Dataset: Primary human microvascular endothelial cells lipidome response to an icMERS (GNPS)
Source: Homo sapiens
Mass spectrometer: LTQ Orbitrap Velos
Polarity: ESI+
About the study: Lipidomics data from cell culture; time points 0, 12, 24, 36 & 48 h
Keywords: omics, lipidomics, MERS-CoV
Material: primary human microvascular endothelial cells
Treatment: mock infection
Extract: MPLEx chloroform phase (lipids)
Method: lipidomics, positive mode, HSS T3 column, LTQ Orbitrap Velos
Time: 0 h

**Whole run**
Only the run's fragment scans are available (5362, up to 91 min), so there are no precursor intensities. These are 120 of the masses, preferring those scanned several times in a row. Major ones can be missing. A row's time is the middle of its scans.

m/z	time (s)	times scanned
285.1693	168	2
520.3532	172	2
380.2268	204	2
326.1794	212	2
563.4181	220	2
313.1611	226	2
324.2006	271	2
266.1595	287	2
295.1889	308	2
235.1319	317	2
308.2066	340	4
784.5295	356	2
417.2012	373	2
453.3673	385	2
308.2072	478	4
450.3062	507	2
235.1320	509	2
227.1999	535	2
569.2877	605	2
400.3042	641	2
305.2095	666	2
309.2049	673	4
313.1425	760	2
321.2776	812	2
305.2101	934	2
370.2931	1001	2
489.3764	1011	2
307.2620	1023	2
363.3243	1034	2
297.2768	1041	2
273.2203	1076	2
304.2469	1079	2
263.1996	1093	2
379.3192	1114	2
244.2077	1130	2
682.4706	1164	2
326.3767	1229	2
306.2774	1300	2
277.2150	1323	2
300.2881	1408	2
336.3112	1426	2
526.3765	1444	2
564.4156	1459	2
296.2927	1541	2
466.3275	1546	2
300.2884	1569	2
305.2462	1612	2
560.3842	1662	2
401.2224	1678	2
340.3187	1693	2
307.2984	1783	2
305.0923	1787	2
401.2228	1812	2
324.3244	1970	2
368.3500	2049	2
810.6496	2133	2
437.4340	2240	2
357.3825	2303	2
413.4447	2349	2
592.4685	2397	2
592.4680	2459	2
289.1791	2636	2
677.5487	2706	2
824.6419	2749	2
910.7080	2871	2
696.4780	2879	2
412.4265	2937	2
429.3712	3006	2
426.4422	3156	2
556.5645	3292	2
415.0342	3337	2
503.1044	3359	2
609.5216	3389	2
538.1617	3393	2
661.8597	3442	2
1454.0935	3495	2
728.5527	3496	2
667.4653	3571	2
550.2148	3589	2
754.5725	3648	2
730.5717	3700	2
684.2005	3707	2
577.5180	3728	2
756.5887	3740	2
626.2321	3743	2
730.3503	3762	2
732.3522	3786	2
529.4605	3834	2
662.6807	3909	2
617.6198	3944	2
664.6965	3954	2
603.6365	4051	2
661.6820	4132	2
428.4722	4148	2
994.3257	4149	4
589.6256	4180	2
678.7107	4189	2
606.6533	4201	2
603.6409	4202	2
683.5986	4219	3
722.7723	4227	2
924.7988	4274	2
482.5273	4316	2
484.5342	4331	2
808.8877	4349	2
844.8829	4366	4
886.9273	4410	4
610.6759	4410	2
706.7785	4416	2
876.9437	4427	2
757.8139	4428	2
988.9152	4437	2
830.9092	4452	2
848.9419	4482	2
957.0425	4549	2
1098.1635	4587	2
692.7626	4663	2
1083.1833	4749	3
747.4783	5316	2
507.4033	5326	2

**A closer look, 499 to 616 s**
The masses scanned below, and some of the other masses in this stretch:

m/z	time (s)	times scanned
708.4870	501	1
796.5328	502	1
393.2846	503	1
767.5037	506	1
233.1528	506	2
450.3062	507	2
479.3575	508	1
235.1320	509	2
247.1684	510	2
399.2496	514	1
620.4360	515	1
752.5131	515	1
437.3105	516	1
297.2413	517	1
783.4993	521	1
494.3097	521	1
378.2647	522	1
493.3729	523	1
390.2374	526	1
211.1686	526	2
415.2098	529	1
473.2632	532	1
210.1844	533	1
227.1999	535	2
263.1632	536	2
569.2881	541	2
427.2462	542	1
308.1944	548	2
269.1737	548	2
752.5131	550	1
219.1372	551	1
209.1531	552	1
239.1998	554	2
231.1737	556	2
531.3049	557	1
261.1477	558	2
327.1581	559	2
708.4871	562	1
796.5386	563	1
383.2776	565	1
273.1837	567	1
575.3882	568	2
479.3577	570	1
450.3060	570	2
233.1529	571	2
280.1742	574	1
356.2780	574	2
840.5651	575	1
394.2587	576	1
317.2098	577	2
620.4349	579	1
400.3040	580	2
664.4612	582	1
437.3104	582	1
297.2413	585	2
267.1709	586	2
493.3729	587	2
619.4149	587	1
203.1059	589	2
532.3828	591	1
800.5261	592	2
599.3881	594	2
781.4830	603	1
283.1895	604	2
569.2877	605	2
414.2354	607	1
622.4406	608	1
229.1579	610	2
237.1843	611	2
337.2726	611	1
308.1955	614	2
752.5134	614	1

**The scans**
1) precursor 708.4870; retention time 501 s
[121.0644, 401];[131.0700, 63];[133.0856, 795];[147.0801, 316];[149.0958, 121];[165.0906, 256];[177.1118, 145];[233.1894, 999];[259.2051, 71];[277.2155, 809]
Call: C36H70NO12+; most likely C36H66O12 as [M+NH4]+. No structure assigned.
Assigned peaks: 277.2155 C18H29O2+ | 259.2051 C18H27O+ | 233.1894 C16H25O+ | 177.1118 C8H17O4+ | 165.0906 C10H13O2+ | 149.0958 C10H13O+ | 147.0801 C10H11O+ | 133.0856 C6H13O3+ | 131.0700 C6H11O3+ | 121.0644 C8H9O+
Structure candidates for C36H66O12 [M+NH4]+, most likely first: Octoxynol-11, CC(C)(C)CC(C)(C)c1ccc(OCCOCCOCCOCCOCCOCCOCCOCCOCCOCCOCCO)cc1: 44% | CCCCCCCCc1ccc(OCCOCCOCCOCCOCCOCCOCCOCCOCCOCCOCCO)cc1: 20% | none of these: 36%

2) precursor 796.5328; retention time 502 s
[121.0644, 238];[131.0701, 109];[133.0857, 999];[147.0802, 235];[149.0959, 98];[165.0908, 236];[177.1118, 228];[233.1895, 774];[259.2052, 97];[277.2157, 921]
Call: C40H78NO14+; most likely C40H74O14 as [M+NH4]+. No structure assigned.
Assigned peaks: 277.2157 C18H29O2+ | 259.2052 C18H27O+ | 233.1895 C16H25O+ | 177.1118 C8H17O4+ | 165.0908 C10H13O2+ | 149.0959 C10H13O+ | 147.0802 C10H11O+ | 133.0857 C6H13O3+ | 131.0701 C6H11O3+ | 121.0644 C8H9O+
Structure candidates for C40H74O14 [M+NH4]+, most likely first: Triton X-100.13, CC(C)(C)CC(C)(C)c1ccc(OCCOCCOCCOCCOCCOCCOCCOCCOCCOCCOCCOCCOCCO)cc1: 46% | CCCCCCCCc1ccc(OCCOCCOCCOCCOCCOCCOCCOCCOCCOCCOCCOCCOCCO)cc1: 13% | none of these: 41%

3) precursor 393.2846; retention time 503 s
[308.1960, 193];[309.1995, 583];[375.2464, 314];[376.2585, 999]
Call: Ion formula probably C21H37N4O3+.
Assigned peaks: 376.2585 C21H34N3O3+ | 308.1960 C16H26N3O3+
Structure candidates for C21H33N3O3 [M+NH4]+, most likely first: CC(C)(C)C(=O)Nc1cc(NC(=O)C(C)(C)C)cc(NC(=O)C(C)(C)C)c1: 35% | N-[3,5-bis(3-methylbutanoylamino)phenyl]-3-methylbutanamide, CC(C)CC(=O)Nc1cc(NC(=O)CC(C)C)cc(NC(=O)CC(C)C)c1: 18% | none of these: 47%

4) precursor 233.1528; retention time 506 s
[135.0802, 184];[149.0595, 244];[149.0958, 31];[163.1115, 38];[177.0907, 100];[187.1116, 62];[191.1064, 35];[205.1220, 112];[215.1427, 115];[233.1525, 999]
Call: C15H21O2+; most likely C15H20O2 as [M+H]+. No structure assigned.
Assigned peaks: 233.1525 C15H21O2+ precursor | 215.1427 C15H19O+ | 205.1220 C13H17O2+ | 191.1064 C12H15O2+ | 187.1116 C13H15O+ | 177.0907 C11H13O2+ | 163.1115 C11H15O+ | 149.0958 C10H13O+ | 149.0595 C9H9O2+ | 135.0802 C9H11O+

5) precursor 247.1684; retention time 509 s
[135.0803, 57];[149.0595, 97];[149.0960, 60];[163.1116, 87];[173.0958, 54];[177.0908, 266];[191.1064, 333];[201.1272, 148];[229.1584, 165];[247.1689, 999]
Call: The ion is C16H23O2+.
Assigned peaks: 247.1689 C16H23O2+ precursor | 229.1584 C16H21O+ | 201.1272 C14H17O+ | 191.1064 C12H15O2+ | 177.0908 C11H13O2+ | 173.0958 C12H13O+ | 163.1116 C11H15O+ | 149.0960 C10H13O+ | 149.0595 C9H9O2+ | 135.0803 C9H11O+

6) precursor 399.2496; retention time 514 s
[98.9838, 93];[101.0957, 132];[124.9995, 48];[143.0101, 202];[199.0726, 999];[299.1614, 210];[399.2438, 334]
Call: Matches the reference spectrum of Tri(butoxyethyl)phosphate. Formula C18H39O7P, ion [M+H]+, structure CCCCOCCOP(=O)(OCCOCCCC)OCCOCCCC. A positional isomer or stereoisomer could give the same spectrum. Class: Organic acids and derivatives / Organic phosphoric acids and derivatives.
Assigned peaks: 299.1614 C12H28O6P+ (piece *OP(=O)(OCCOCCCC)OCCOCCCC) | 199.0726 C6H16O5P+ | 143.0101 C2H8O5P+ | 124.9995 C2H6O4P+ | 101.0957 C6H13O+ (piece *CCOCCCC) | 98.9838 H4O4P+

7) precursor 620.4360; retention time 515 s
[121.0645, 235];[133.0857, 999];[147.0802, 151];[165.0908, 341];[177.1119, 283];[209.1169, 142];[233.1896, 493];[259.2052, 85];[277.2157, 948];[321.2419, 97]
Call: C32H62NO10+; most likely C32H58O10 as [M+NH4]+. No structure assigned. Likely class: Benzene and substituted derivatives.
Assigned peaks: 321.2419 C20H33O3+ | 277.2157 C18H29O2+ | 259.2052 C18H27O+ | 233.1896 C16H25O+ | 209.1169 C12H17O3+ | 177.1119 C8H17O4+ | 165.0908 C10H13O2+ | 147.0802 C10H11O+ | 133.0857 C6H13O3+ | 121.0645 C8H9O+
Structure candidates for C32H58O10 [M+NH4]+, most likely first: Igepal CA, CC(C)(C)CC(C)(C)c1ccc(OCCOCCOCCOCCOCCOCCOCCOCCOCCO)cc1: 44% | CCCCCCCCc1ccc(OCCOCCOCCOCCOCCOCCOCCOCCOCCO)cc1: 14% | none of these: 42%

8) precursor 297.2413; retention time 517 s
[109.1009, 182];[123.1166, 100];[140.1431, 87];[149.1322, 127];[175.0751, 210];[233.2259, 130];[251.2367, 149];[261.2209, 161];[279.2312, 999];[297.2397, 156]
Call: The ion is C18H33O3+.
Assigned peaks: 297.2397 C18H33O3+ precursor | 279.2312 C18H31O2+ | 261.2209 C18H29O+ | 251.2367 C17H31O+ | 233.2259 C17H29+ | 149.1322 C11H17+ | 123.1166 C9H15+ | 109.1009 C8H13+

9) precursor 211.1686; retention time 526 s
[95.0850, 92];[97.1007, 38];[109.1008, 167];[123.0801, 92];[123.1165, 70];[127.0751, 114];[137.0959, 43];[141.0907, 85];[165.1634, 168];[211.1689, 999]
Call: C13H23O2+; most likely C13H22O2 as [M+H]+. No structure assigned.
Assigned peaks: 211.1689 C13H23O2+ precursor | 165.1634 C12H21+ | 141.0907 C8H13O2+ | 137.0959 C9H13O+ | 127.0751 C7H11O2+ | 123.1165 C9H15+ | 123.0801 C8H11O+ | 109.1008 C8H13+ | 97.1007 C7H13+ | 95.0850 C7H11+
Structure candidates for C13H22O2 [M+H]+, most likely first: 2-heptyl-3,4-dimethyl-2H-furan-5-one, CCCCCCCC1OC(=O)C(C)=C1C: 17% | 5-methyl-3-(5-methylheptyl)furan-2(5H)-one, CCC(C)CCCCC1=CC(C)OC1=O: 4% | 3-nonylideneoxolan-2-one, CCCCCCCCC=C1CCOC1=O: 3% | none of these: 76%

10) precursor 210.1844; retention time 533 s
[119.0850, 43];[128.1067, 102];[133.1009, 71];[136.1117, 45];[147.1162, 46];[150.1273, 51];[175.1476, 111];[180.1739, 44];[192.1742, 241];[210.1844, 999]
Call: The ion is C13H24NO+.
Assigned peaks: 210.1844 C13H24NO+ precursor | 192.1742 C13H22N+ | 180.1739 C12H22N+ | 175.1476 C13H19+ | 150.1273 C10H16N+ | 147.1162 C11H15+ | 136.1117 C9H14N+ | 133.1009 C10H13+ | 128.1067 C7H14NO+

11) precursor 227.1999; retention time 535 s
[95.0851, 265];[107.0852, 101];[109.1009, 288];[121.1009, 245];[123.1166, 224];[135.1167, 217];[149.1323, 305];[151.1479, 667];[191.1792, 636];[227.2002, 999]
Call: The ion is C14H27O2+.
Assigned peaks: 227.2002 C14H27O2+ precursor | 191.1792 C14H23+ | 151.1479 C11H19+ | 149.1323 C11H17+ | 123.1166 C9H15+ | 121.1009 C9H13+ | 109.1009 C8H13+ | 107.0852 C8H11+ | 95.0851 C7H11+

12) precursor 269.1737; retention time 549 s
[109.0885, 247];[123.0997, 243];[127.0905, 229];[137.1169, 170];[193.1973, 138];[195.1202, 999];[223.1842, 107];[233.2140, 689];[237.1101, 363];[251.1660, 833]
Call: The ion is C15H25O4+. This scan alone may not settle the call. Much of the strong signal is not assigned to this ion.

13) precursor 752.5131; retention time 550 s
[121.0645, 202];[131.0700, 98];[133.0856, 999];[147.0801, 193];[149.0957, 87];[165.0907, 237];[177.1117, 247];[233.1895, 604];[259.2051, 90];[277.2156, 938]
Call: [M+NH4]+ of C38H70O13; a weak lead is CC(C)(C)CC(C)(C)c1ccc(OCCOCCOCCOCCOCCOCCOCCOCCOCCOCCOCCOCCO)cc1 or something close to it.
Assigned peaks: 277.2156 C18H29O2+ | 259.2051 C18H27O+ | 233.1895 C16H25O+ | 177.1117 C8H17O4+ | 165.0907 C10H13O2+ | 149.0957 C10H13O+ | 147.0801 C10H11O+ | 133.0856 C6H13O3+ | 131.0700 C6H11O3+ | 121.0645 C8H9O+
Structure candidates for C38H70O13 [M+NH4]+, most likely first: CC(C)(C)CC(C)(C)c1ccc(OCCOCCOCCOCCOCCOCCOCCOCCOCCOCCOCCOCCO)cc1: 25% | CCCCCCCCc1ccc(OCCOCCOCCOCCOCCOCCOCCOCCOCCOCCOCCOCCO)cc1: 17% | none of these: 58%

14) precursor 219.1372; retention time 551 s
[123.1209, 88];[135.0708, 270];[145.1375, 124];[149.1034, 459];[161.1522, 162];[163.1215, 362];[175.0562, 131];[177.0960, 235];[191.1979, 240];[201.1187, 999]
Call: The ion is C14H19O2+. This ion alone may not settle the call. Much of the strong signal is not assigned to this ion.

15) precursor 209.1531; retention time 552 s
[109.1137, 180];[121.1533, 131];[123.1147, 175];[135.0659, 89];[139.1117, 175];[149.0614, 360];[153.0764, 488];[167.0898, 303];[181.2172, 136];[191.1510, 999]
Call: Ion formula probably C13H21O2+. This scan alone may not settle the call. Much of the strong signal is not assigned to this ion.

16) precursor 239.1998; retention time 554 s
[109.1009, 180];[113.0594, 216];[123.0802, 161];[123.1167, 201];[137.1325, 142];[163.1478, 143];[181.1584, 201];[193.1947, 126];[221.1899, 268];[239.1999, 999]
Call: C15H27O2+; most likely C15H26O2 as [M+H]+. No structure assigned.
Assigned peaks: 239.1999 C15H27O2+ precursor | 221.1899 C15H25O+ | 193.1947 C14H25+ | 181.1584 C12H21O+ | 163.1478 C12H19+ | 137.1325 C10H17+ | 123.1167 C9H15+ | 123.0802 C8H11O+ | 113.0594 C6H9O2+ | 109.1009 C8H13+

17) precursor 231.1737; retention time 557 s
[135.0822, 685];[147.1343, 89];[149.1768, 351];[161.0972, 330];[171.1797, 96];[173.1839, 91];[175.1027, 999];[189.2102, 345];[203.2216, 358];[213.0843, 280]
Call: The ion is C16H23O+. This scan alone may not settle the call. Much of the strong signal is not assigned to this ion.

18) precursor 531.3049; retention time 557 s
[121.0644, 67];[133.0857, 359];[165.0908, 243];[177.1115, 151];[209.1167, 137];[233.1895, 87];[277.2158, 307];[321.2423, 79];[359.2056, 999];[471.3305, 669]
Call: Tentative formulas, best first: C27H48O8P+, score 0.41.

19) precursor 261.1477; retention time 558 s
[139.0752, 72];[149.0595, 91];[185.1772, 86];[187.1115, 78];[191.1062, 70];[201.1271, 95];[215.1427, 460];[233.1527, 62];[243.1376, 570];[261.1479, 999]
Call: C16H21O3+; most likely C16H20O3 as [M+H]+. No structure assigned.
Assigned peaks: 261.1479 C16H21O3+ precursor | 243.1376 C16H19O2+ | 233.1527 C15H21O2+ | 215.1427 C15H19O+ | 201.1271 C14H17O+ | 191.1062 C12H15O2+ | 187.1115 C13H15O+ | 149.0595 C9H9O2+ | 139.0752 C8H11O2+

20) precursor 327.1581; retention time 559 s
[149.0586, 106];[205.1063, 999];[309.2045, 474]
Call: The ion is C20H23O4+. This scan alone may not settle the call. Much of the strong signal is not assigned to this ion.

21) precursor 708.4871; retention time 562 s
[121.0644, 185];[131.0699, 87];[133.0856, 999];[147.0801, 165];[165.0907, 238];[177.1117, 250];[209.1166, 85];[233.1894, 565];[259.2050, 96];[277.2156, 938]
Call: C36H70NO12+; most likely C36H66O12 as [M+NH4]+. No structure assigned.
Assigned peaks: 277.2156 C18H29O2+ | 259.2050 C18H27O+ | 233.1894 C16H25O+ | 209.1166 C12H17O3+ | 177.1117 C8H17O4+ | 165.0907 C10H13O2+ | 147.0801 C10H11O+ | 133.0856 C6H13O3+ | 131.0699 C6H11O3+ | 121.0644 C8H9O+
Structure candidates for C36H66O12 [M+NH4]+, most likely first: Octoxynol-11, CC(C)(C)CC(C)(C)c1ccc(OCCOCCOCCOCCOCCOCCOCCOCCOCCOCCOCCO)cc1: 44% | CCCCCCCCc1ccc(OCCOCCOCCOCCOCCOCCOCCOCCOCCOCCOCCO)cc1: 20% | none of these: 36%

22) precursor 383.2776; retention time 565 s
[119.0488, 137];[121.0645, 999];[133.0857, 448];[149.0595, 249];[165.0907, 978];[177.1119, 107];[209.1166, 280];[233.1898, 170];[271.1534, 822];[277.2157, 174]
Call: Likely Triton X-45(n=4), CC(C)(C)CC(C)(C)c1ccc(OCCOCCOCCOCCO)cc1 (C22H38O5, [M+H]+). Likely class: Benzene and substituted derivatives.
Assigned peaks: 277.2157 C18H29O2+ (piece *CCOCCOc1ccc(C(C)(C)CC(C)(C)C)cc1) | 271.1534 C14H23O5+ (piece *c1ccc(OCCOCCOCCOCCO)cc1) | 233.1898 C16H25O+ (piece *CCOc1ccc(C(C)(C)CC(C)(C)C)cc1) | 209.1166 C12H17O3+ | 165.0907 C10H13O2+ | 149.0595 C9H9O2+ | 121.0645 C8H9O+ | 119.0488 C8H7O+
Structure candidates for C22H38O5 [M+H]+, most likely first: Triton X-45(n=4), CC(C)(C)CC(C)(C)c1ccc(OCCOCCOCCOCCO)cc1: 75% | none of these: 25%

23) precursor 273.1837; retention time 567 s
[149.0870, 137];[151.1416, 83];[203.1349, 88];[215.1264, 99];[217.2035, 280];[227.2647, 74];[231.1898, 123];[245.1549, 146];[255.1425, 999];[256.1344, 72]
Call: Ion formula probably C18H25O2+. This scan alone may not settle the call. Much of the strong signal is not assigned to this ion.

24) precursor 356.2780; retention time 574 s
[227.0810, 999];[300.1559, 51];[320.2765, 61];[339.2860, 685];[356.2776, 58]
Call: The ion is C20H38NO4+. This scan alone may not settle the call. Much of the strong signal is not assigned to this ion.

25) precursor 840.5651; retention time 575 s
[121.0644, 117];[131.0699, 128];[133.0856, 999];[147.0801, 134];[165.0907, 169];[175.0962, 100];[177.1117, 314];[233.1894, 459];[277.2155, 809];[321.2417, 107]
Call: C42H82NO15+; most likely C42H78O15 as [M+NH4]+. No structure assigned.
Assigned peaks: 321.2417 C20H33O3+ | 277.2155 C18H29O2+ | 233.1894 C16H25O+ | 177.1117 C8H17O4+ | 175.0962 C8H15O4+ | 165.0907 C10H13O2+ | 147.0801 C10H11O+ | 133.0856 C6H13O3+ | 131.0699 C6H11O3+ | 121.0644 C8H9O+
Structure candidates for C42H78O15 [M+NH4]+, most likely first: Triton X-100.14, CC(C)(C)CC(C)(C)c1ccc(OCCOCCOCCOCCOCCOCCOCCOCCOCCOCCOCCOCCOCCOCCO)cc1: 45% | CCCCCCCCc1ccc(OCCOCCOCCOCCOCCOCCOCCOCCOCCOCCOCCOCCOCCOCCO)cc1: 15% | none of these: 40%

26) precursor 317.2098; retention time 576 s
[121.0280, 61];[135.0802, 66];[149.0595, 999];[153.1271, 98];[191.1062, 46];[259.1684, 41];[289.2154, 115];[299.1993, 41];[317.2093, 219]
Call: The ion is C20H29O3+.
Assigned peaks: 317.2093 C20H29O3+ precursor | 299.1993 C20H27O2+ | 289.2154 C19H29O2+ | 259.1684 C17H23O2+ | 191.1062 C12H15O2+ | 153.1271 C10H17O+ | 149.0595 C9H9O2+ | 135.0802 C9H11O+ | 121.0280 C7H5O2+

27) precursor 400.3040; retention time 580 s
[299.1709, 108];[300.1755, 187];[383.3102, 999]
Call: The ion is C22H42NO5+. This scan alone may not settle the call. Much of the strong signal is not assigned to this ion.

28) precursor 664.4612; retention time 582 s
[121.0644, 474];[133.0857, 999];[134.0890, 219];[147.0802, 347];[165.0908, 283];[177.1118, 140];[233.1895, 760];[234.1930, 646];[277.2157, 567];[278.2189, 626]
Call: [M+NH4]+ of C34H62O11; a weak lead is Oxtoxynol-10, CC(C)(C)CC(C)(C)c1ccc(OCCOCCOCCOCCOCCOCCOCCOCCOCCOCCO)cc1 or something close to it. Likely class: Benzene and substituted derivatives.
Assigned peaks: 277.2157 C18H29O2+ | 233.1895 C16H25O+ | 177.1118 C8H17O4+ | 165.0908 C10H13O2+ | 147.0802 C10H11O+ | 133.0857 C6H13O3+ | 121.0644 C8H9O+
Structure candidates for C34H62O11 [M+NH4]+, most likely first: Oxtoxynol-10, CC(C)(C)CC(C)(C)c1ccc(OCCOCCOCCOCCOCCOCCOCCOCCOCCOCCO)cc1: 36% | CCCCCCCCc1ccc(OCCOCCOCCOCCOCCOCCOCCOCCOCCOCCO)cc1: 8% | CCCCCC(C)(C)c1ccc(OCCOCCOCCOCCOCCOCCOCCOCCOCCOCCO)cc1: 5% | none of these: 51%

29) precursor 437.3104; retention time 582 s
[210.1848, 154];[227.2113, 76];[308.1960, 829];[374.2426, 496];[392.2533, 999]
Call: Ion formula probably C23H41N4O4+.
Assigned peaks: 392.2533 C21H34N3O4+ | 374.2426 C21H32N3O3+ | 308.1960 C16H26N3O3+ | 227.2113 C13H27N2O+ | 210.1848 C13H24NO+

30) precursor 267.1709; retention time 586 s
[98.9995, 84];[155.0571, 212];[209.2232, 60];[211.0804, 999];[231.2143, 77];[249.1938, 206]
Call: The ion is C12H28O4P+. This scan alone may not settle the call. Much of the strong signal is not assigned to this ion.

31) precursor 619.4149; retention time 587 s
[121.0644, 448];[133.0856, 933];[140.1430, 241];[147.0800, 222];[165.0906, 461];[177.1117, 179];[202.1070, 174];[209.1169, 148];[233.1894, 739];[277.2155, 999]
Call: Fragments with one fitting formula: 140.1430 C9H18N+. Tentative formulas, best first: C31H59N2O10+, score 0.17.

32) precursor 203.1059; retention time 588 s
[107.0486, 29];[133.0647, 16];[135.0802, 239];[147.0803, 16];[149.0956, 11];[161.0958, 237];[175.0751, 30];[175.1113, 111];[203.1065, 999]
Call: The ion is C13H15O2+.
Assigned peaks: 203.1065 C13H15O2+ precursor | 175.1113 C12H15O+ | 175.0751 C11H11O2+ | 161.0958 C11H13O+ | 149.0956 C10H13O+ | 147.0803 C10H11O+ | 135.0802 C9H11O+ | 133.0647 C9H9O+ | 107.0486 C7H7O+

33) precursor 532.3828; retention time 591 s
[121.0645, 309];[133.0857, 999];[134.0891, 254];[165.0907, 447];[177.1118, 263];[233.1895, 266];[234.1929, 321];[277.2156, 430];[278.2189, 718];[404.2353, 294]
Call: [M+NH4]+ of C28H50O8; a weak lead is CC(C)(C)CC(C)(C)c1ccc(OCCOCCOCCOCCOCCOCCOCCO)cc1 or something close to it. Likely class: Benzene and substituted derivatives.
Assigned peaks: 277.2156 C18H29O2+ | 233.1895 C16H25O+ | 165.0907 C10H13O2+ | 121.0645 C8H9O+
Structure candidates for C28H50O8 [M+NH4]+, most likely first: CC(C)(C)CC(C)(C)c1ccc(OCCOCCOCCOCCOCCOCCOCCO)cc1: 42% | CCCCCC(C)(C)c1ccc(OCCOCCOCCOCCOCCOCCOCCO)cc1: 3% | none of these: 55%

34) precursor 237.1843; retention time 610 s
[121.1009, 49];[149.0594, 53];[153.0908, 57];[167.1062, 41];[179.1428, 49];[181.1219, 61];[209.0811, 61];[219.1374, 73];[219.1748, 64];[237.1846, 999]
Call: C15H25O2+; most likely C15H24O2 as [M+H]+. No structure assigned.
Assigned peaks: 237.1846 C15H25O2+ precursor | 219.1748 C15H23O+ | 181.1219 C11H17O2+ | 179.1428 C12H19O+ | 167.1062 C10H15O2+ | 153.0908 C9H13O2+ | 121.1009 C9H13+

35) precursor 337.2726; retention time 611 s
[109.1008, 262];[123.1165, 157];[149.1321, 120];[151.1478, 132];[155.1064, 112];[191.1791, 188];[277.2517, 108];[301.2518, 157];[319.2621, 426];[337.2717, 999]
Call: The ion is C21H37O3+.
Assigned peaks: 337.2717 C21H37O3+ precursor | 319.2621 C21H35O2+ | 301.2518 C21H33O+ | 277.2517 C19H33O+ | 191.1791 C14H23+ | 155.1064 C9H15O2+ | 151.1478 C11H19+ | 149.1321 C11H17+ | 123.1165 C9H15+ | 109.1008 C8H13+

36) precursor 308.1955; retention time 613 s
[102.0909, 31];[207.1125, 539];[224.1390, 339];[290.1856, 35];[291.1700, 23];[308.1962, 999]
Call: C16H26N3O3+; most likely C16H25N3O3 as [M+H]+. No structure assigned.
Assigned peaks: 308.1962 C16H26N3O3+ precursor | 291.1700 C16H23N2O3+ | 290.1856 C16H24N3O2+ | 224.1390 C11H18N3O2+ | 207.1125 C11H15N2O2+ | 102.0909 C5H12NO+

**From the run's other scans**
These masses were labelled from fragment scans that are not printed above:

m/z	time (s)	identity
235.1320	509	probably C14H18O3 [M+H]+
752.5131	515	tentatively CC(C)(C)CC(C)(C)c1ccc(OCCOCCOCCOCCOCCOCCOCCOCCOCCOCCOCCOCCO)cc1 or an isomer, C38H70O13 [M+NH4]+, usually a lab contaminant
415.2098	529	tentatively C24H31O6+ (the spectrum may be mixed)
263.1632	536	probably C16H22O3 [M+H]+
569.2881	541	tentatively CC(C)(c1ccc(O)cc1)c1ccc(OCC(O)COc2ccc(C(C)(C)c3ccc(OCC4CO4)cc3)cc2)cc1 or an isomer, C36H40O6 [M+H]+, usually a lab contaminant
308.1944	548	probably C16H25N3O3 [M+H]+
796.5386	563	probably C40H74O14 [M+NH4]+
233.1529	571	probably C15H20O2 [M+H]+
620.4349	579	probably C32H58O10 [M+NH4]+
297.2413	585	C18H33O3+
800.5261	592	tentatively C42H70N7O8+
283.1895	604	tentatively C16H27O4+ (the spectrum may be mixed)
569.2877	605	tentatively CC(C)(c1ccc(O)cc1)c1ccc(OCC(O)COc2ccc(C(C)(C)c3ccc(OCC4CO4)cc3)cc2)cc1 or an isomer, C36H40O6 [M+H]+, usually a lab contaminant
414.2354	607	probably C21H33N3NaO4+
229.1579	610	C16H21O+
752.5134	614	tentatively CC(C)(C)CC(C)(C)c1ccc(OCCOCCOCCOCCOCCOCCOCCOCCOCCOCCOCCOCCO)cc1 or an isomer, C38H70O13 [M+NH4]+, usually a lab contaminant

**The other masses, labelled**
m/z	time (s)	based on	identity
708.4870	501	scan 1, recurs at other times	probably C36H66O12 [M+NH4]+ (perhaps background, or a peak's tail)
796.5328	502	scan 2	probably C40H74O14 [M+NH4]+
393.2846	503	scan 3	tentatively C21H37N4O3+
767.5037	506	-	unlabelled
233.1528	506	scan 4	probably C15H20O2 [M+H]+
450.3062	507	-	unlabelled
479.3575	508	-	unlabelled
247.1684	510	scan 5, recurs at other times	C16H23O2+ (perhaps background, or a peak's tail)
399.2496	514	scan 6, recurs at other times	putatively Tri(butoxyethyl)phosphate, C18H39O7P [M+H]+, usually a lab contaminant (perhaps background, or a peak's tail)
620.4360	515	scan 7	probably C32H58O10 [M+NH4]+
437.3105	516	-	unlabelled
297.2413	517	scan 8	C18H33O3+
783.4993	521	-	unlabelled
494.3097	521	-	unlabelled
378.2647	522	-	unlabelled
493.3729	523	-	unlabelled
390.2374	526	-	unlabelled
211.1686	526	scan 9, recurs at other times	probably C13H22O2 [M+H]+ (perhaps background, or a peak's tail)
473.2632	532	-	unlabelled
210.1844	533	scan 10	C13H24NO+
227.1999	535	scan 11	C14H27O2+
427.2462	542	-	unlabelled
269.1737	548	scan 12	probably C15H25O4+ (the spectrum may be mixed)
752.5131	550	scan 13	tentatively CC(C)(C)CC(C)(C)c1ccc(OCCOCCOCCOCCOCCOCCOCCOCCOCCOCCOCCOCCO)cc1 or an isomer, C38H70O13 [M+NH4]+, usually a lab contaminant
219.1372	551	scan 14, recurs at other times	probably C14H19O2+ (the spectrum may be mixed) (perhaps background, or a peak's tail)
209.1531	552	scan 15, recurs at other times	tentatively C13H21O2+ (the spectrum may be mixed) (perhaps background, or a peak's tail)
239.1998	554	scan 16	probably C15H26O2 [M+H]+
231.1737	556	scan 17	probably C16H23O+ (the spectrum may be mixed)
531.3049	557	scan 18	unlabelled
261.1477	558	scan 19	probably C16H20O3 [M+H]+
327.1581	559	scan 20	probably C20H23O4+ (the spectrum may be mixed)
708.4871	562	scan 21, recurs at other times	probably C36H66O12 [M+NH4]+ (perhaps background, or a peak's tail)
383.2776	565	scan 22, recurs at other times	likely Triton X-45(n=4), C22H38O5 [M+H]+, usually a lab contaminant (perhaps background, or a peak's tail)
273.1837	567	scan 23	tentatively C18H25O2+ (the spectrum may be mixed)
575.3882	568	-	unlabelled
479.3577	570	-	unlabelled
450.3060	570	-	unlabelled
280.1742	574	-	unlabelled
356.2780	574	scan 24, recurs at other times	probably C20H38NO4+ (the spectrum may be mixed) (perhaps background, or a peak's tail)
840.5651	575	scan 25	probably C42H78O15 [M+NH4]+
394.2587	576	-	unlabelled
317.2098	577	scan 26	C20H29O3+
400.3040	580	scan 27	probably C22H42NO5+ (the spectrum may be mixed)
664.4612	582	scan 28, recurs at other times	tentatively Oxtoxynol-10 or an isomer, C34H62O11 [M+NH4]+, usually a lab contaminant (perhaps background, or a peak's tail)
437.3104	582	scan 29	tentatively C23H41N4O4+
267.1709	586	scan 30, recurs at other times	probably C12H28O4P+ (the spectrum may be mixed) (perhaps background, or a peak's tail)
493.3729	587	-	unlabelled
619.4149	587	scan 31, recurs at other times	unlabelled (perhaps background, or a peak's tail)
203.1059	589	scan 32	C13H15O2+
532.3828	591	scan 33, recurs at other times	tentatively CC(C)(C)CC(C)(C)c1ccc(OCCOCCOCCOCCOCCOCCOCCO)cc1 or an isomer, C28H50O8 [M+NH4]+, usually a lab contaminant (perhaps background, or a peak's tail)
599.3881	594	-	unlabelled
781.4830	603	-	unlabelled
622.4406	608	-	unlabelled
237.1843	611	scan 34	probably C15H24O2 [M+H]+
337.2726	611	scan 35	C21H37O3+
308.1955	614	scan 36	probably C16H25N3O3 [M+H]+